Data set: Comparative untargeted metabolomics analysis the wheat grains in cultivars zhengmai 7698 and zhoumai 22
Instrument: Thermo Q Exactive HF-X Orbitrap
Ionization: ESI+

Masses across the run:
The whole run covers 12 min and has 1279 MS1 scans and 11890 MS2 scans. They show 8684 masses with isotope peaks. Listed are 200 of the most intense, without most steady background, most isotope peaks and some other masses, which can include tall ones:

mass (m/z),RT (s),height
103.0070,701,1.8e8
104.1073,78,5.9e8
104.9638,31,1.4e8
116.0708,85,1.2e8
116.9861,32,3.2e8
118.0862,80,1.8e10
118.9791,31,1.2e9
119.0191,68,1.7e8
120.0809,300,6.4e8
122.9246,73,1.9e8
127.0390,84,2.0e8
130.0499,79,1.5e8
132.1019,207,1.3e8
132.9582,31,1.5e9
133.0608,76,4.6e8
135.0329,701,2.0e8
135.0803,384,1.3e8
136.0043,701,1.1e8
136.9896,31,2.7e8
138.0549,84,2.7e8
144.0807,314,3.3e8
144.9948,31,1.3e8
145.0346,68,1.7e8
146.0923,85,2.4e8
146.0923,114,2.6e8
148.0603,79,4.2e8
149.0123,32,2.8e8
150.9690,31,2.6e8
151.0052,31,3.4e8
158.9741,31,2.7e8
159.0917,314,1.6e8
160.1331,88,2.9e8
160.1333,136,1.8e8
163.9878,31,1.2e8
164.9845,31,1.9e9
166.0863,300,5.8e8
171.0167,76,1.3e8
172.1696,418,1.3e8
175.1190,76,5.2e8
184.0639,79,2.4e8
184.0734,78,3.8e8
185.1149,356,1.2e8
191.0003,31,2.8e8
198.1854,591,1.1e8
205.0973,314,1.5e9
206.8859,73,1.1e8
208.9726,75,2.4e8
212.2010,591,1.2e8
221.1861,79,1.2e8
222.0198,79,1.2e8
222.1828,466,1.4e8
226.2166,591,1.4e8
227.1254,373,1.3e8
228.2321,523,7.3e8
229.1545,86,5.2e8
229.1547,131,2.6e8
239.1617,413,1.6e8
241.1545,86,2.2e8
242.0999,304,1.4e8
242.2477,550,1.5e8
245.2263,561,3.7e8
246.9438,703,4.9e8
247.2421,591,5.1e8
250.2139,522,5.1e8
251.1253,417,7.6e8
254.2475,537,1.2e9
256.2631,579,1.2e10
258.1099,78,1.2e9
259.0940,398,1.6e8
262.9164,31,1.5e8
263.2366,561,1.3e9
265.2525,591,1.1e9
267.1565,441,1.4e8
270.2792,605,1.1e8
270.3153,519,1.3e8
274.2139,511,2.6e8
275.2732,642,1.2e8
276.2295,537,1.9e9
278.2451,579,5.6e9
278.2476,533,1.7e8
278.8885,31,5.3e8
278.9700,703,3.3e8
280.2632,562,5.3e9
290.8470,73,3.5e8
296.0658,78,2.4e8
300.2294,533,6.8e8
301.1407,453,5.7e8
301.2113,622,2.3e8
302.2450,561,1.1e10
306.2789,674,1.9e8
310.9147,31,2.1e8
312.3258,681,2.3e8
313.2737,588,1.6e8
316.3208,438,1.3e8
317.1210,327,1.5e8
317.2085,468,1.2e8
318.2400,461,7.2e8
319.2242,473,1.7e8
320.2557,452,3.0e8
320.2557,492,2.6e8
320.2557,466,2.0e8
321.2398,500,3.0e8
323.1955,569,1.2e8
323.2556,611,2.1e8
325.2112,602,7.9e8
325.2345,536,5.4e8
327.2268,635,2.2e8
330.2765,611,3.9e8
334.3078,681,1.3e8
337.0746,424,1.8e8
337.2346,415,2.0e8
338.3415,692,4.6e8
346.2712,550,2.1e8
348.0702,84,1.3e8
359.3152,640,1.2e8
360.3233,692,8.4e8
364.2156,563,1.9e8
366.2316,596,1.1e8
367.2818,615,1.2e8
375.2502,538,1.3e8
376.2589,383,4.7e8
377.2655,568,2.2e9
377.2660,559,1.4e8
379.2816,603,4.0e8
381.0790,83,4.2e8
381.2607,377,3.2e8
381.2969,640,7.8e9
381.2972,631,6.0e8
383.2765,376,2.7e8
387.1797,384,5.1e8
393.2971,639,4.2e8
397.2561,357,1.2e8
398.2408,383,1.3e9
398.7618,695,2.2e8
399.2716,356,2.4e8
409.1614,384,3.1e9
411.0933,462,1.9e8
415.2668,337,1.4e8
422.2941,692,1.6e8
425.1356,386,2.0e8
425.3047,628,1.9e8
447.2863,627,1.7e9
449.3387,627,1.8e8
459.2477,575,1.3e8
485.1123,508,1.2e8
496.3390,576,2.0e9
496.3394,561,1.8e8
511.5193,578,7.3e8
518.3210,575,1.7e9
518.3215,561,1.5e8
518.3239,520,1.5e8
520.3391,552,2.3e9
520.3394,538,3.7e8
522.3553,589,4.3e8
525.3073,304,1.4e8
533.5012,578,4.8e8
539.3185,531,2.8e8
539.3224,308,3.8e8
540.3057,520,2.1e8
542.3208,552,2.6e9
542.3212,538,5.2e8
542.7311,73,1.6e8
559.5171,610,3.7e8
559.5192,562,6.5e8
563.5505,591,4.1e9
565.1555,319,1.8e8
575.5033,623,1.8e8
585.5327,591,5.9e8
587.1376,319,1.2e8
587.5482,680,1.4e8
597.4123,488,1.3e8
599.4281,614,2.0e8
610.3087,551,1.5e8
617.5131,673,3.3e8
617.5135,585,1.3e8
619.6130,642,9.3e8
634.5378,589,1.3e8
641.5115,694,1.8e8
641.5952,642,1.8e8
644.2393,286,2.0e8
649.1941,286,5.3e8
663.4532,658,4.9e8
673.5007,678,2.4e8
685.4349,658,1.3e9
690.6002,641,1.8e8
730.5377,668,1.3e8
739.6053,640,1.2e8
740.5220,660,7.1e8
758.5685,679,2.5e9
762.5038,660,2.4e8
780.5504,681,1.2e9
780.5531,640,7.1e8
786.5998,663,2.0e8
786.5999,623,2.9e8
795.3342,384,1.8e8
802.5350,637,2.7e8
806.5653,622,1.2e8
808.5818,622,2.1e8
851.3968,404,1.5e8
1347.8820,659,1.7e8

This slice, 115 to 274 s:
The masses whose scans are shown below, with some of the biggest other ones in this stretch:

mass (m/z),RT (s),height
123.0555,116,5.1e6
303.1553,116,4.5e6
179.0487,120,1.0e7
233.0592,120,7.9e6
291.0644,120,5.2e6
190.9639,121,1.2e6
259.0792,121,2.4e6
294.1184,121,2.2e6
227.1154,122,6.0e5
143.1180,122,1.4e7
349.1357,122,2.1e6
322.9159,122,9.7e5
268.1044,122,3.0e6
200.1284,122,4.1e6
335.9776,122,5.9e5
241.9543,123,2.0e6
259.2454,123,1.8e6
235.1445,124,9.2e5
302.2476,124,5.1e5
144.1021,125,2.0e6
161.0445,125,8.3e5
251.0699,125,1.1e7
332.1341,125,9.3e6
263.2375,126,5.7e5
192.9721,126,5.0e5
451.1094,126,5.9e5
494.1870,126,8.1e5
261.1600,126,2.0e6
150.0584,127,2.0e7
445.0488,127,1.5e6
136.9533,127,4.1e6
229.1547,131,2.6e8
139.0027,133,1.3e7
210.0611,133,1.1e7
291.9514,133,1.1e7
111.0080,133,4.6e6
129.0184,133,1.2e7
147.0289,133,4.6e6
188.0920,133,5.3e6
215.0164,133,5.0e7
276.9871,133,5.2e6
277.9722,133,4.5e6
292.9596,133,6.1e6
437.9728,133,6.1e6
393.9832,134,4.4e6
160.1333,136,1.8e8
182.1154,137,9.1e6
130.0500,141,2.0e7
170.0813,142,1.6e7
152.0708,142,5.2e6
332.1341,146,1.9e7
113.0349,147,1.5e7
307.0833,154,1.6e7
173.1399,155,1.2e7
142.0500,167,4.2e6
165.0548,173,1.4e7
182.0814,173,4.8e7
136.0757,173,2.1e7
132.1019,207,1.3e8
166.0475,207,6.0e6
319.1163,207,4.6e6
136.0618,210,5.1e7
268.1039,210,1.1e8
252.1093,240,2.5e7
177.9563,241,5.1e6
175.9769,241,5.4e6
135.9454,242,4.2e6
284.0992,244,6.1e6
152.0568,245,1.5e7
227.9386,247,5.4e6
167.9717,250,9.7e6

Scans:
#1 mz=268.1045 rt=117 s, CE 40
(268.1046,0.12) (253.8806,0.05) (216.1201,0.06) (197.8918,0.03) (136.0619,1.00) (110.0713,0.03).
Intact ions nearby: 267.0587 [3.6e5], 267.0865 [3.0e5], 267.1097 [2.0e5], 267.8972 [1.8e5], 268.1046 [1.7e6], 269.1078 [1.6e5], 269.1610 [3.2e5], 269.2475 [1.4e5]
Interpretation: Likely Adenosine, Nc1ncnc2c1ncn2C1OC(CO)C(O)C1O (C10H13N5O4, [M+H]+). Likely class: Purine nucleosides.
Peaks: 136.0619 C5H6N5+ protonated adenine | 268.1046 C10H14N5O4+ precursor
Chance of each structure for C10H13N5O4 [M+H]+: 77% Adenosine, Nc1ncnc2c1ncn2C1OC(CO)C(O)C1O | 23% none of these

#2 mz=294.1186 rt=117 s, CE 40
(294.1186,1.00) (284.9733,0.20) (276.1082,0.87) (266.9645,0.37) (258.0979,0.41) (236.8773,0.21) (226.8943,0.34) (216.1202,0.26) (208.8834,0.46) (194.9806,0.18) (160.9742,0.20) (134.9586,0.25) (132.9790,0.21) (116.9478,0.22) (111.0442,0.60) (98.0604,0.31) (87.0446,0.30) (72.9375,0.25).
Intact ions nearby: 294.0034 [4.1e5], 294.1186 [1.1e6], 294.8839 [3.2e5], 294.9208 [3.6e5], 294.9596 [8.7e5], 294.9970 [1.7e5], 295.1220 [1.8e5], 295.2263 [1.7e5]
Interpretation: Best ion formula, uncertain: C11H20NO8+. A better scan would help confirm this. Some main peaks are unassigned, so the spectrum may be mixed.

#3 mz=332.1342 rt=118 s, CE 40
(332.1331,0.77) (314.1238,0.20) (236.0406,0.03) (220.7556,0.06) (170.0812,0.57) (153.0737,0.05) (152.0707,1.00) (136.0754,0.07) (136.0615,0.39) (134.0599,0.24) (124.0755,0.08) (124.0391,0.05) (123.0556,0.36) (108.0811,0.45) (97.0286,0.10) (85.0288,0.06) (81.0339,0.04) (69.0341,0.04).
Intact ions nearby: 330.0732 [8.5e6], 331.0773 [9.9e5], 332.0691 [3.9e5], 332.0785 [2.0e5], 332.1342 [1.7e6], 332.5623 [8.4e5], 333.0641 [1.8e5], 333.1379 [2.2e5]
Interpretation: [M+H]+ of C14H21NO8; a weak lead is Pyridoxine + O-Hex, Cc1ncc(COC2OC(CO)C(O)C(O)C2O)c(CO)c1O or something close to it. Likely class: Pyridines and derivatives.
Peaks: 85.0288 C4H5O2+ | 97.0286 C5H5O2+ | 108.0811 C7H10N+ | 124.0391 C6H6NO2+ | 124.0755 C7H10NO+ | 134.0599 C8H8NO+ | 136.0615 C4H10NO4+ | 136.0754 C8H10NO+ | 152.0707 C8H10NO2+ | 170.0812 C8H12NO3+ | 314.1238 C14H20NO7+ | 332.1331 C14H22NO8+ precursor
Chance of each structure for C14H21NO8 [M+H]+: 23% Pyridoxine + O-Hex, Cc1ncc(COC2OC(CO)C(O)C(O)C2O)c(CO)c1O | 6% Cc1ncc(COCC2OC(O)C(O)C(O)C2O)c(CO)c1O | 4% Cc1ncc(COC2(CO)OC(CO)C(O)C2O)c(CO)c1O | 67% none of these

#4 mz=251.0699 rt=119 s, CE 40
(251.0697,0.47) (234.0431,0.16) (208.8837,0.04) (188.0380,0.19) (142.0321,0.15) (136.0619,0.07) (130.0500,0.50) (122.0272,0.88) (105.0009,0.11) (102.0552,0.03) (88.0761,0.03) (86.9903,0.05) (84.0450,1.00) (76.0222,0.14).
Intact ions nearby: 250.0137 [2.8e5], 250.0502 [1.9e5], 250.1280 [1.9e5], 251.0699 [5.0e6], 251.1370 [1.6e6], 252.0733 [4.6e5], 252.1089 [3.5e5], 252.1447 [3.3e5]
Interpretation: Level 2: gamma-Glutamylcysteine | C8H14N2O5S | [M+H]+ | NC(CCC(=O)NC(CS)C(=O)O)C(=O)O. (Organic acids and derivatives / Carboxylic acids and derivatives).
Peaks: 76.0222 C2H6NS+ | 84.0450 C4H6NO+ | 86.9903 C3H3OS+ | 102.0552 C4H8NO2+ | 105.0009 C3H5O2S+ | 122.0272 C3H8NO2S+ | 130.0500 C5H8NO3+ | 142.0321 C6H8NOS+ | 188.0380 C7H10NO3S+ | 234.0431 C8H12NO5S+ | 251.0697 C8H15N2O5S+ precursor

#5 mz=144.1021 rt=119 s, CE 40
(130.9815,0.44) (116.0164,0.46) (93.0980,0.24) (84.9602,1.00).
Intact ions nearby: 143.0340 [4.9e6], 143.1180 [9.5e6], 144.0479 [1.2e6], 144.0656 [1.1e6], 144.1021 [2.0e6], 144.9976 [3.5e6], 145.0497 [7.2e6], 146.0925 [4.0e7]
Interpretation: Ion formula C7H14NO2+; adduct and structure open. Some main peaks are unassigned, so the spectrum may be mixed. The spectrum may be mixed.

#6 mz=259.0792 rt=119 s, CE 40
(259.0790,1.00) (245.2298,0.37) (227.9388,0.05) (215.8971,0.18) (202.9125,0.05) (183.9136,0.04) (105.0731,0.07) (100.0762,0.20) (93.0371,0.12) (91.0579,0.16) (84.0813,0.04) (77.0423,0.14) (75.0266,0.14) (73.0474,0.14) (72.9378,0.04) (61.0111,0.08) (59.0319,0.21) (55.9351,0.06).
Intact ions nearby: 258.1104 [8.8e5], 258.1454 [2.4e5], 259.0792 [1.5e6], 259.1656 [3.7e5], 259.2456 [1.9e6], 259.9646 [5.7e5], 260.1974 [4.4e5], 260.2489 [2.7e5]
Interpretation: By mass alone: 100.0762 C5H10NO+, 84.0813 C5H10N+. No formula scored well. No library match. The spectrum may be mixed.

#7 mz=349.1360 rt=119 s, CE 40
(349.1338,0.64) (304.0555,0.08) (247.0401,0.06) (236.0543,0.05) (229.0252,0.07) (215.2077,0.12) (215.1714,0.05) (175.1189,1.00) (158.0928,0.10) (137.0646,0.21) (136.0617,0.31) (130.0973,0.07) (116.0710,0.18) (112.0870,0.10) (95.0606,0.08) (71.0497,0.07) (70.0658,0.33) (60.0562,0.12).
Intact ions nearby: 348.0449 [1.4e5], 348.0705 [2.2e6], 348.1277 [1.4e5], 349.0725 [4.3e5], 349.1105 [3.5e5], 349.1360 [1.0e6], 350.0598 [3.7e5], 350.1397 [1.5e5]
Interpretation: By mass alone: 158.0928 C6H12N3O2+, 130.0973 C5H12N3O+, 116.0710 C5H10NO2+, 112.0870 C5H10N3+, 95.0606 C5H7N2+, 71.0497 C4H7O+, 70.0658 C4H8N+. Possible markers: 70.0658 (proline immonium). No formula scored well. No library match.

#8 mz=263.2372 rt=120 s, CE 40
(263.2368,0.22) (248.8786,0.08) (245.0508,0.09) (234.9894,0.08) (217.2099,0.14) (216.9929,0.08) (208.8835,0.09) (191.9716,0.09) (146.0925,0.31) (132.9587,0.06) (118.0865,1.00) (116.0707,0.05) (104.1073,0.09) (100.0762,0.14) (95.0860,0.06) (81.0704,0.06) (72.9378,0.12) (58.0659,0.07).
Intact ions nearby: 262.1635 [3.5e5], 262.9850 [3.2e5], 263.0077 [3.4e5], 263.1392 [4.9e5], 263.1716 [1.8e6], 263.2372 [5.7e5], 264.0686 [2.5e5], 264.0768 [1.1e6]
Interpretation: Best ion formula, uncertain: C18H31O+. Some main peaks are unassigned, so the spectrum may be mixed. The spectrum may be mixed.

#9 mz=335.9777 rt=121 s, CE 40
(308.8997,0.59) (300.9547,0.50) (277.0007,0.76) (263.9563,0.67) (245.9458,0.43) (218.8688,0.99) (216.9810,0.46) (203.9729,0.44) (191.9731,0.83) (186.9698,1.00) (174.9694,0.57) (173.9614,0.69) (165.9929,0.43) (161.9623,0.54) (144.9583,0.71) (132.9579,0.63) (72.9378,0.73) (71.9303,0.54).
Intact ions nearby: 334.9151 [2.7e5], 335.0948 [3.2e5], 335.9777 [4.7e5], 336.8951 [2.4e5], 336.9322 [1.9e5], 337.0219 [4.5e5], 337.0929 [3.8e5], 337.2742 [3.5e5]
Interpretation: Likely inorganic or metal-containing ion.

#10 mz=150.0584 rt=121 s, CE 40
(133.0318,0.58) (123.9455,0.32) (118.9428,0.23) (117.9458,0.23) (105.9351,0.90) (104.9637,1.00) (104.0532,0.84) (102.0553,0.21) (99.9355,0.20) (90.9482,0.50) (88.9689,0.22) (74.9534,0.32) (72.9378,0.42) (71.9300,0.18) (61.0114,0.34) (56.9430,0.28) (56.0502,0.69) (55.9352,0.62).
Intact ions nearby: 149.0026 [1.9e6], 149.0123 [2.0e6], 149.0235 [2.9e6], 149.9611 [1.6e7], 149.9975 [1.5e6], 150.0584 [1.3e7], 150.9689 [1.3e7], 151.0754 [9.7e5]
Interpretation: Ion formula C5H12NO2S+; adduct and structure open. Some main peaks are unassigned, so the spectrum may be mixed. The spectrum may be mixed.

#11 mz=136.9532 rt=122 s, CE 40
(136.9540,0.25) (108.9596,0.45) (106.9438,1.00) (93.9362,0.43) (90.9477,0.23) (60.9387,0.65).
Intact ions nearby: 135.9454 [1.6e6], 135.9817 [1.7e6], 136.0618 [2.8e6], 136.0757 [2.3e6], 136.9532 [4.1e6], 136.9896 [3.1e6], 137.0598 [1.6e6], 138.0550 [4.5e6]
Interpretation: Likely inorganic or metal-containing ion. The spectrum may be mixed.

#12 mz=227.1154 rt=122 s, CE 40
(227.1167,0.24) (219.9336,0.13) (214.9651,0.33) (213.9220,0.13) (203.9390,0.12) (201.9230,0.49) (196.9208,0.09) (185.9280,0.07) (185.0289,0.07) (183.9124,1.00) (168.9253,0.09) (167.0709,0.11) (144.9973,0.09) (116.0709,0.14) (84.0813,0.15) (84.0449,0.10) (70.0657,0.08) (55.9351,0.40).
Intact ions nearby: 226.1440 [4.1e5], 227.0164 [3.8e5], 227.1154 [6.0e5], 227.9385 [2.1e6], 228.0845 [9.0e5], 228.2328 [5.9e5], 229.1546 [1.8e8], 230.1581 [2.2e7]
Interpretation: Ion formula C12H16N2NaO+; adduct and structure open. Another ion of the same compound would help confirm this. Some main peaks are unassigned, so the spectrum may be mixed. The spectrum may be mixed.

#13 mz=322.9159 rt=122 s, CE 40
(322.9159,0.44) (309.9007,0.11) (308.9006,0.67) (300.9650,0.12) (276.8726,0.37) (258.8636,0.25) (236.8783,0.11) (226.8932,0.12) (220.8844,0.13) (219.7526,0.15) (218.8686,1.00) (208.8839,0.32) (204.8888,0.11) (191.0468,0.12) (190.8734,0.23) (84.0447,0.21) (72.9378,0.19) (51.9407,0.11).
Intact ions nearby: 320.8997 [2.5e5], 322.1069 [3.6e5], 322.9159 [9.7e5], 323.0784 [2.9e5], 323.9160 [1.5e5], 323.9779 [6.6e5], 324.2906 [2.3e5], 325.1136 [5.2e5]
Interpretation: Likely inorganic or metal-containing ion.

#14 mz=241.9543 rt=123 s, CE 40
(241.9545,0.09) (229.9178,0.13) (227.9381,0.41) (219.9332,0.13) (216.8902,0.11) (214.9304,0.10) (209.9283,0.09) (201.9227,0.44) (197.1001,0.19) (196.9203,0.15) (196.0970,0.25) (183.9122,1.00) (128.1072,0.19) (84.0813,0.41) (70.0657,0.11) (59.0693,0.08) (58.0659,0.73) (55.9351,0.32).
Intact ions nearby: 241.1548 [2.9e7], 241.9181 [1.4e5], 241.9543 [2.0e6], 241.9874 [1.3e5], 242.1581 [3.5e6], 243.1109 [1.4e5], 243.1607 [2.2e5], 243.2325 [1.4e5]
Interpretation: Likely iron adduct ion: FeC4H10O6S+. The spectrum may be mixed.

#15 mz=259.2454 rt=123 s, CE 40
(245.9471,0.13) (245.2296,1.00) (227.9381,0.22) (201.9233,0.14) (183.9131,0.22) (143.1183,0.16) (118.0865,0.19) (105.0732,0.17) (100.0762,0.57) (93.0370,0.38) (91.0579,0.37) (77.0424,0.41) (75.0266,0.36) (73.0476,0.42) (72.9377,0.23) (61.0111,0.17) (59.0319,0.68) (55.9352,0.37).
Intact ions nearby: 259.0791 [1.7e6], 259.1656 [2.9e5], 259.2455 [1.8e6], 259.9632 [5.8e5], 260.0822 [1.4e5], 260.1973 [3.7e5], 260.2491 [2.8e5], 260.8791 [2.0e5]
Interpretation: No formula scored well. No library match. The spectrum may be mixed.

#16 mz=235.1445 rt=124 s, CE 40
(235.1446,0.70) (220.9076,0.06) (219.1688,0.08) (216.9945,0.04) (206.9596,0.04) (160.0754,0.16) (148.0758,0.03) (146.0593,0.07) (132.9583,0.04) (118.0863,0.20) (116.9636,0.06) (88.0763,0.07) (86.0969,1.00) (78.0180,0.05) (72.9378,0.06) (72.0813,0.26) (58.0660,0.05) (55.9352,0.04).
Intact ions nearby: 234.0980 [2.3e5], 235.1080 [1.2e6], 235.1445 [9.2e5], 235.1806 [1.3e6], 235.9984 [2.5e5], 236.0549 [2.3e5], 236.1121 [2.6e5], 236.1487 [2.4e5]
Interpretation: [M+H]+ of C13H18N2O2; a weak lead is CC(O)CNCCc1c[nH]c2ccc(O)cc12 or something close to it. This spectrum alone may not be enough to confirm it. The spectrum may be mixed.
Peaks: 58.0660 C3H8N+ | 72.0813 C4H10N+ | 86.0969 C5H12N+ | 88.0763 C4H10NO+ | 118.0863 C5H12NO2+ | 160.0754 C10H10NO+ | 235.1446 C13H19N2O2+ precursor
Chance of each structure for C13H18N2O2 [M+H]+: 38% CC(O)CNCCc1c[nH]c2ccc(O)cc12 | 3% CC(CO)NCCc1c[nH]c2ccc(O)cc12 | 59% none of these

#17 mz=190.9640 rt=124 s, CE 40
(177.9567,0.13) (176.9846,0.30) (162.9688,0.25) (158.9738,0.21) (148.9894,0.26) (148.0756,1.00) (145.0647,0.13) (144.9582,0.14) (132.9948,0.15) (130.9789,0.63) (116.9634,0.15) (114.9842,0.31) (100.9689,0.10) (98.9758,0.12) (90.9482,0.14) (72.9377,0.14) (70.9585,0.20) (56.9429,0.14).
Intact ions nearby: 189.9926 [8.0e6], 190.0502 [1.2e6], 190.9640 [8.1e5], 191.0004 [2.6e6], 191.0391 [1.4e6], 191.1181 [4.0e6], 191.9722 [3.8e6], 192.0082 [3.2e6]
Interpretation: Likely inorganic or metal-containing ion. The spectrum may be mixed.

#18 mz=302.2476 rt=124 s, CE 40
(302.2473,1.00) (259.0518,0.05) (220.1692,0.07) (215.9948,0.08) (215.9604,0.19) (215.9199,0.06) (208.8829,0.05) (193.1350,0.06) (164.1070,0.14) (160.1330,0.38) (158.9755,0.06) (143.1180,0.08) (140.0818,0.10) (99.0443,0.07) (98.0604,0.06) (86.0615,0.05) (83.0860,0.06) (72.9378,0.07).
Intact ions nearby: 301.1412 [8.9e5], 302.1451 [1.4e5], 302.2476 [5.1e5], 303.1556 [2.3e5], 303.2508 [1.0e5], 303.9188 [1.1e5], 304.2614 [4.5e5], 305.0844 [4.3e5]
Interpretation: Best ion formula, uncertain: C20H32NO+. A better scan would help confirm this.

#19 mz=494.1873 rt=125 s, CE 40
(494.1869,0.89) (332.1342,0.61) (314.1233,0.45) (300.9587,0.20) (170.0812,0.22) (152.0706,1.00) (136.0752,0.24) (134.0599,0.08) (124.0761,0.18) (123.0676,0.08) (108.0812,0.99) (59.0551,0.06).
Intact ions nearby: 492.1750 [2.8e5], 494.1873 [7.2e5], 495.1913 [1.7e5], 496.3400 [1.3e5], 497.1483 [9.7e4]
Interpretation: Ion formula C20H32NO13+; adduct and structure open. Likely class: Pyridines and derivatives.
Peaks: 108.0812 C7H10N+ | 124.0761 C7H10NO+ | 134.0599 C8H8NO+ | 136.0752 C8H10NO+ | 152.0706 C8H10NO2+ | 170.0812 C8H12NO3+ | 314.1233 C14H20NO7+ | 332.1342 C14H22NO8+ | 494.1869 C20H32NO13+ precursor

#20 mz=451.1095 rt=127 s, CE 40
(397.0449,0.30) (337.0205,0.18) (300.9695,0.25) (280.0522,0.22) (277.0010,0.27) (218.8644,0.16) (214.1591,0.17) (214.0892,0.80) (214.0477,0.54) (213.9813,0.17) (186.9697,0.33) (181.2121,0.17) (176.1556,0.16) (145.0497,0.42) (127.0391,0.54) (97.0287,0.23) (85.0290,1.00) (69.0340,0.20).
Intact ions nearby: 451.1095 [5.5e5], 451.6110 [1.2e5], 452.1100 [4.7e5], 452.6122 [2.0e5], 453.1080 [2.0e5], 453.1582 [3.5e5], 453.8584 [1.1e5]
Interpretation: By mass alone: 127.0391 C6H7O3+, 97.0287 C5H5O2+, 85.0290 C4H5O2+, 69.0340 C4H5O+. No formula scored well. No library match.

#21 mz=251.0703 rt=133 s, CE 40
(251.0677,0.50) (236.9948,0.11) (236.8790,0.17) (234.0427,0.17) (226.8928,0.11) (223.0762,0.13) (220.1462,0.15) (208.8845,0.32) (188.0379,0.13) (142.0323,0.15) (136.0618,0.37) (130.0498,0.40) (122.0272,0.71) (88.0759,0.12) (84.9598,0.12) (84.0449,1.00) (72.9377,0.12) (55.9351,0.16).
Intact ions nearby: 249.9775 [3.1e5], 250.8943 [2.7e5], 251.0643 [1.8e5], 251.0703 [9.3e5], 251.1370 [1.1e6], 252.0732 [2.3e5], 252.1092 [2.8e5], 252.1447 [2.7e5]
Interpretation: Precursor loses C5H7NO3 to 122.0272. By mass alone: 130.0498 C5H8NO3+, 88.0759 C4H10NO+, 84.0449 C4H6NO+. Possible markers: 84.0449 (glutamate or glutamine fragment). No formula scored well. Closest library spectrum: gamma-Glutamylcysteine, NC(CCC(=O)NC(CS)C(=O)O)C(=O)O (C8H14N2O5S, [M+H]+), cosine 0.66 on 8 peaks; too weak to name it. The spectrum may be mixed.

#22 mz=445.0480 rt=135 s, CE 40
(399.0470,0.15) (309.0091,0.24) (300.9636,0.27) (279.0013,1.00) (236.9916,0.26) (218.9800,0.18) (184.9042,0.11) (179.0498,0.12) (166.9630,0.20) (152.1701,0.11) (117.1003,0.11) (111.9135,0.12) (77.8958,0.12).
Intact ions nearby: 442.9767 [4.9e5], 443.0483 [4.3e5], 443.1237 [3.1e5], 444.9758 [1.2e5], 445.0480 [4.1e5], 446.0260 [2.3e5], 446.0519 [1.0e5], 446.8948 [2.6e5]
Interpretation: Ranked ion formulas (unconfirmed): C15H17N4O8S2+ 0.29. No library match.

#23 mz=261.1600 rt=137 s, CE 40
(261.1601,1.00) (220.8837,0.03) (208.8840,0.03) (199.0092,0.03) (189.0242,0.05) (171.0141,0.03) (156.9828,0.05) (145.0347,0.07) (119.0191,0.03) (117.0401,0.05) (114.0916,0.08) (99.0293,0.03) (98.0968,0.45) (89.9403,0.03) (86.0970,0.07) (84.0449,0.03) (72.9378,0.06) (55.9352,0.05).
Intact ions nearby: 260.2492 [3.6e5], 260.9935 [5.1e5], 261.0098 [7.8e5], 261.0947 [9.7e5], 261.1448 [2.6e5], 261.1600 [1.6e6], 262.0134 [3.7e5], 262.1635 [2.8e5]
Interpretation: Best ion formula, uncertain: C15H21N2O2+. This spectrum alone may not be enough to confirm it. The spectrum may be mixed.
Peaks: 84.0449 C4H6NO+ | 86.0970 C5H12N+ | 98.0968 C6H12N+ | 114.0916 C6H12NO+ | 261.1601 C15H21N2O2+ precursor

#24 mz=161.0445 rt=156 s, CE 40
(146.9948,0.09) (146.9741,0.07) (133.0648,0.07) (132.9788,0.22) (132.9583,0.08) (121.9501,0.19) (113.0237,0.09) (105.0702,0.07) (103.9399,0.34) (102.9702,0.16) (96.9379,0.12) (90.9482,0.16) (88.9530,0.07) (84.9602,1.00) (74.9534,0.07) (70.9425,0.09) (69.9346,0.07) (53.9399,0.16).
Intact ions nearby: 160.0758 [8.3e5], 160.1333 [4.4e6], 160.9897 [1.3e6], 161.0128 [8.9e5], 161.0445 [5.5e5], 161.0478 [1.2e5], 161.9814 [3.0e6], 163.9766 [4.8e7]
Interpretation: Best ion formula, uncertain: C6H9O5+. This spectrum alone may not be enough to confirm it. Some main peaks are unassigned, so the spectrum may be mixed. The spectrum may be mixed.

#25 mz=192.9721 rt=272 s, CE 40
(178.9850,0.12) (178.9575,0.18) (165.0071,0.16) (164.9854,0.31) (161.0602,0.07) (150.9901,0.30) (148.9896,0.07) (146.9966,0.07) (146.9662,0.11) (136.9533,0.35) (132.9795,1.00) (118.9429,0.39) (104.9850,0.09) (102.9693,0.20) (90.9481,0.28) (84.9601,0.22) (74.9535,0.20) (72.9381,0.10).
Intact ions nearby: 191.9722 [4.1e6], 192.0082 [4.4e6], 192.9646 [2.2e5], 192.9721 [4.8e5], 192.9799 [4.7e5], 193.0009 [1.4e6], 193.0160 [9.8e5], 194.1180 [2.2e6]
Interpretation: Likely inorganic or metal-containing ion. The spectrum may be mixed.

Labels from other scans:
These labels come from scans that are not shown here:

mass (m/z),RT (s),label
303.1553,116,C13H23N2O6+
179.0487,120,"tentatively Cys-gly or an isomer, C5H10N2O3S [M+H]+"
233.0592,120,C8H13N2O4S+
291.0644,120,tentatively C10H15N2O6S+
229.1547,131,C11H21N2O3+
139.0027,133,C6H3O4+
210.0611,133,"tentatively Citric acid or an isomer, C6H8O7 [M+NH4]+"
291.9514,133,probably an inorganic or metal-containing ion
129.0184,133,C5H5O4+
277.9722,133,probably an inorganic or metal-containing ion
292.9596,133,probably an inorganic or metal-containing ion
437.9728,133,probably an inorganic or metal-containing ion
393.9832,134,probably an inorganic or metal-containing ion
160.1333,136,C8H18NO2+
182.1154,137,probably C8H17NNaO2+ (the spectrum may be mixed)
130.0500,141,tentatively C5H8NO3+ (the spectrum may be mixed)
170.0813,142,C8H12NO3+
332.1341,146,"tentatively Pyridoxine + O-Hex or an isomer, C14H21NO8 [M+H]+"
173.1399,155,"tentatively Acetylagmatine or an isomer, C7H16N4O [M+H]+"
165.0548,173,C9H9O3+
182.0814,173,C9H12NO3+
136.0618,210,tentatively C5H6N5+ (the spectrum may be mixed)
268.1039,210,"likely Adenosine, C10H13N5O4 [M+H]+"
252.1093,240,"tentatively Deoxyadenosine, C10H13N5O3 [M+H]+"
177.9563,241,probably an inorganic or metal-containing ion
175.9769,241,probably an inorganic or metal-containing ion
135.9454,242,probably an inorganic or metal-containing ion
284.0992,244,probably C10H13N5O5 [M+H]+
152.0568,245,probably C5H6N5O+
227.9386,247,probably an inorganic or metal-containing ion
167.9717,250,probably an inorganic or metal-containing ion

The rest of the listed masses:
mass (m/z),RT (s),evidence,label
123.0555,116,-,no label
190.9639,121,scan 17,probably an inorganic or metal-containing ion
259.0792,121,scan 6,no label
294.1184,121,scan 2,tentatively C11H20NO8+ (the spectrum may be mixed)
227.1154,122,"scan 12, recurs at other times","probably C12H16N2NaO+ (the spectrum may be mixed) (perhaps background, or a peak's tail)"
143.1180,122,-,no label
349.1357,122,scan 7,no label
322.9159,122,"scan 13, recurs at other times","probably an inorganic or metal-containing ion (perhaps background, or a peak's tail)"
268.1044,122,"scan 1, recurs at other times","likely Adenosine, C10H13N5O4 [M+H]+ (perhaps background, or a peak's tail)"
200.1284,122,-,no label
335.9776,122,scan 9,probably an inorganic or metal-containing ion
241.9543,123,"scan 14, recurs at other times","probably an iron adduct ion (perhaps background, or a peak's tail)"
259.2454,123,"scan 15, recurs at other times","no label (perhaps background, or a peak's tail)"
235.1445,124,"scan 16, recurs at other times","tentatively CC(O)CNCCc1c[nH]c2ccc(O)cc12 or an isomer, C13H18N2O2 [M+H]+ (the spectrum may be mixed) (perhaps background, or a peak's tail)"
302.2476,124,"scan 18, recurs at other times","tentatively C20H32NO+ (perhaps background, or a peak's tail)"
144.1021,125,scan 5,probably C7H14NO2+ (the spectrum may be mixed)
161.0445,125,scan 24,tentatively C6H9O5+ (the spectrum may be mixed)
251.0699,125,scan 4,"putatively gamma-Glutamylcysteine, C8H14N2O5S [M+H]+"
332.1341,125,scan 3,"tentatively Pyridoxine + O-Hex or an isomer, C14H21NO8 [M+H]+"
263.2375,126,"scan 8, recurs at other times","tentatively C18H31O+ (the spectrum may be mixed) (perhaps background, or a peak's tail)"
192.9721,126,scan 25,probably an inorganic or metal-containing ion
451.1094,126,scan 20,no label
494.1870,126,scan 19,C20H32NO13+
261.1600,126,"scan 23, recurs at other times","tentatively C15H21N2O2+ (the spectrum may be mixed) (perhaps background, or a peak's tail)"
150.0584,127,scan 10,probably C5H12NO2S+ (the spectrum may be mixed)
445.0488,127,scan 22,no label
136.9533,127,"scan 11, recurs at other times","probably an inorganic or metal-containing ion (perhaps background, or a peak's tail)"
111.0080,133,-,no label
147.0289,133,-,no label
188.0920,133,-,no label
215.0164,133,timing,probably [M+Na]+ of the molecule that gives 210.0611 (tentatively Citric acid or an isomer)
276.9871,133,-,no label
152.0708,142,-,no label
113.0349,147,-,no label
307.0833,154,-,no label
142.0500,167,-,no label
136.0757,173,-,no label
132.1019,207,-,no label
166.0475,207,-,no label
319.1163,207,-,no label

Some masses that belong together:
- At 133 s, 2 masses probably come from one molecule, tentatively Citric acid or an isomer (C6H8O7): 210.0611 [M+NH4]+ and 215.0164 [M+Na]+.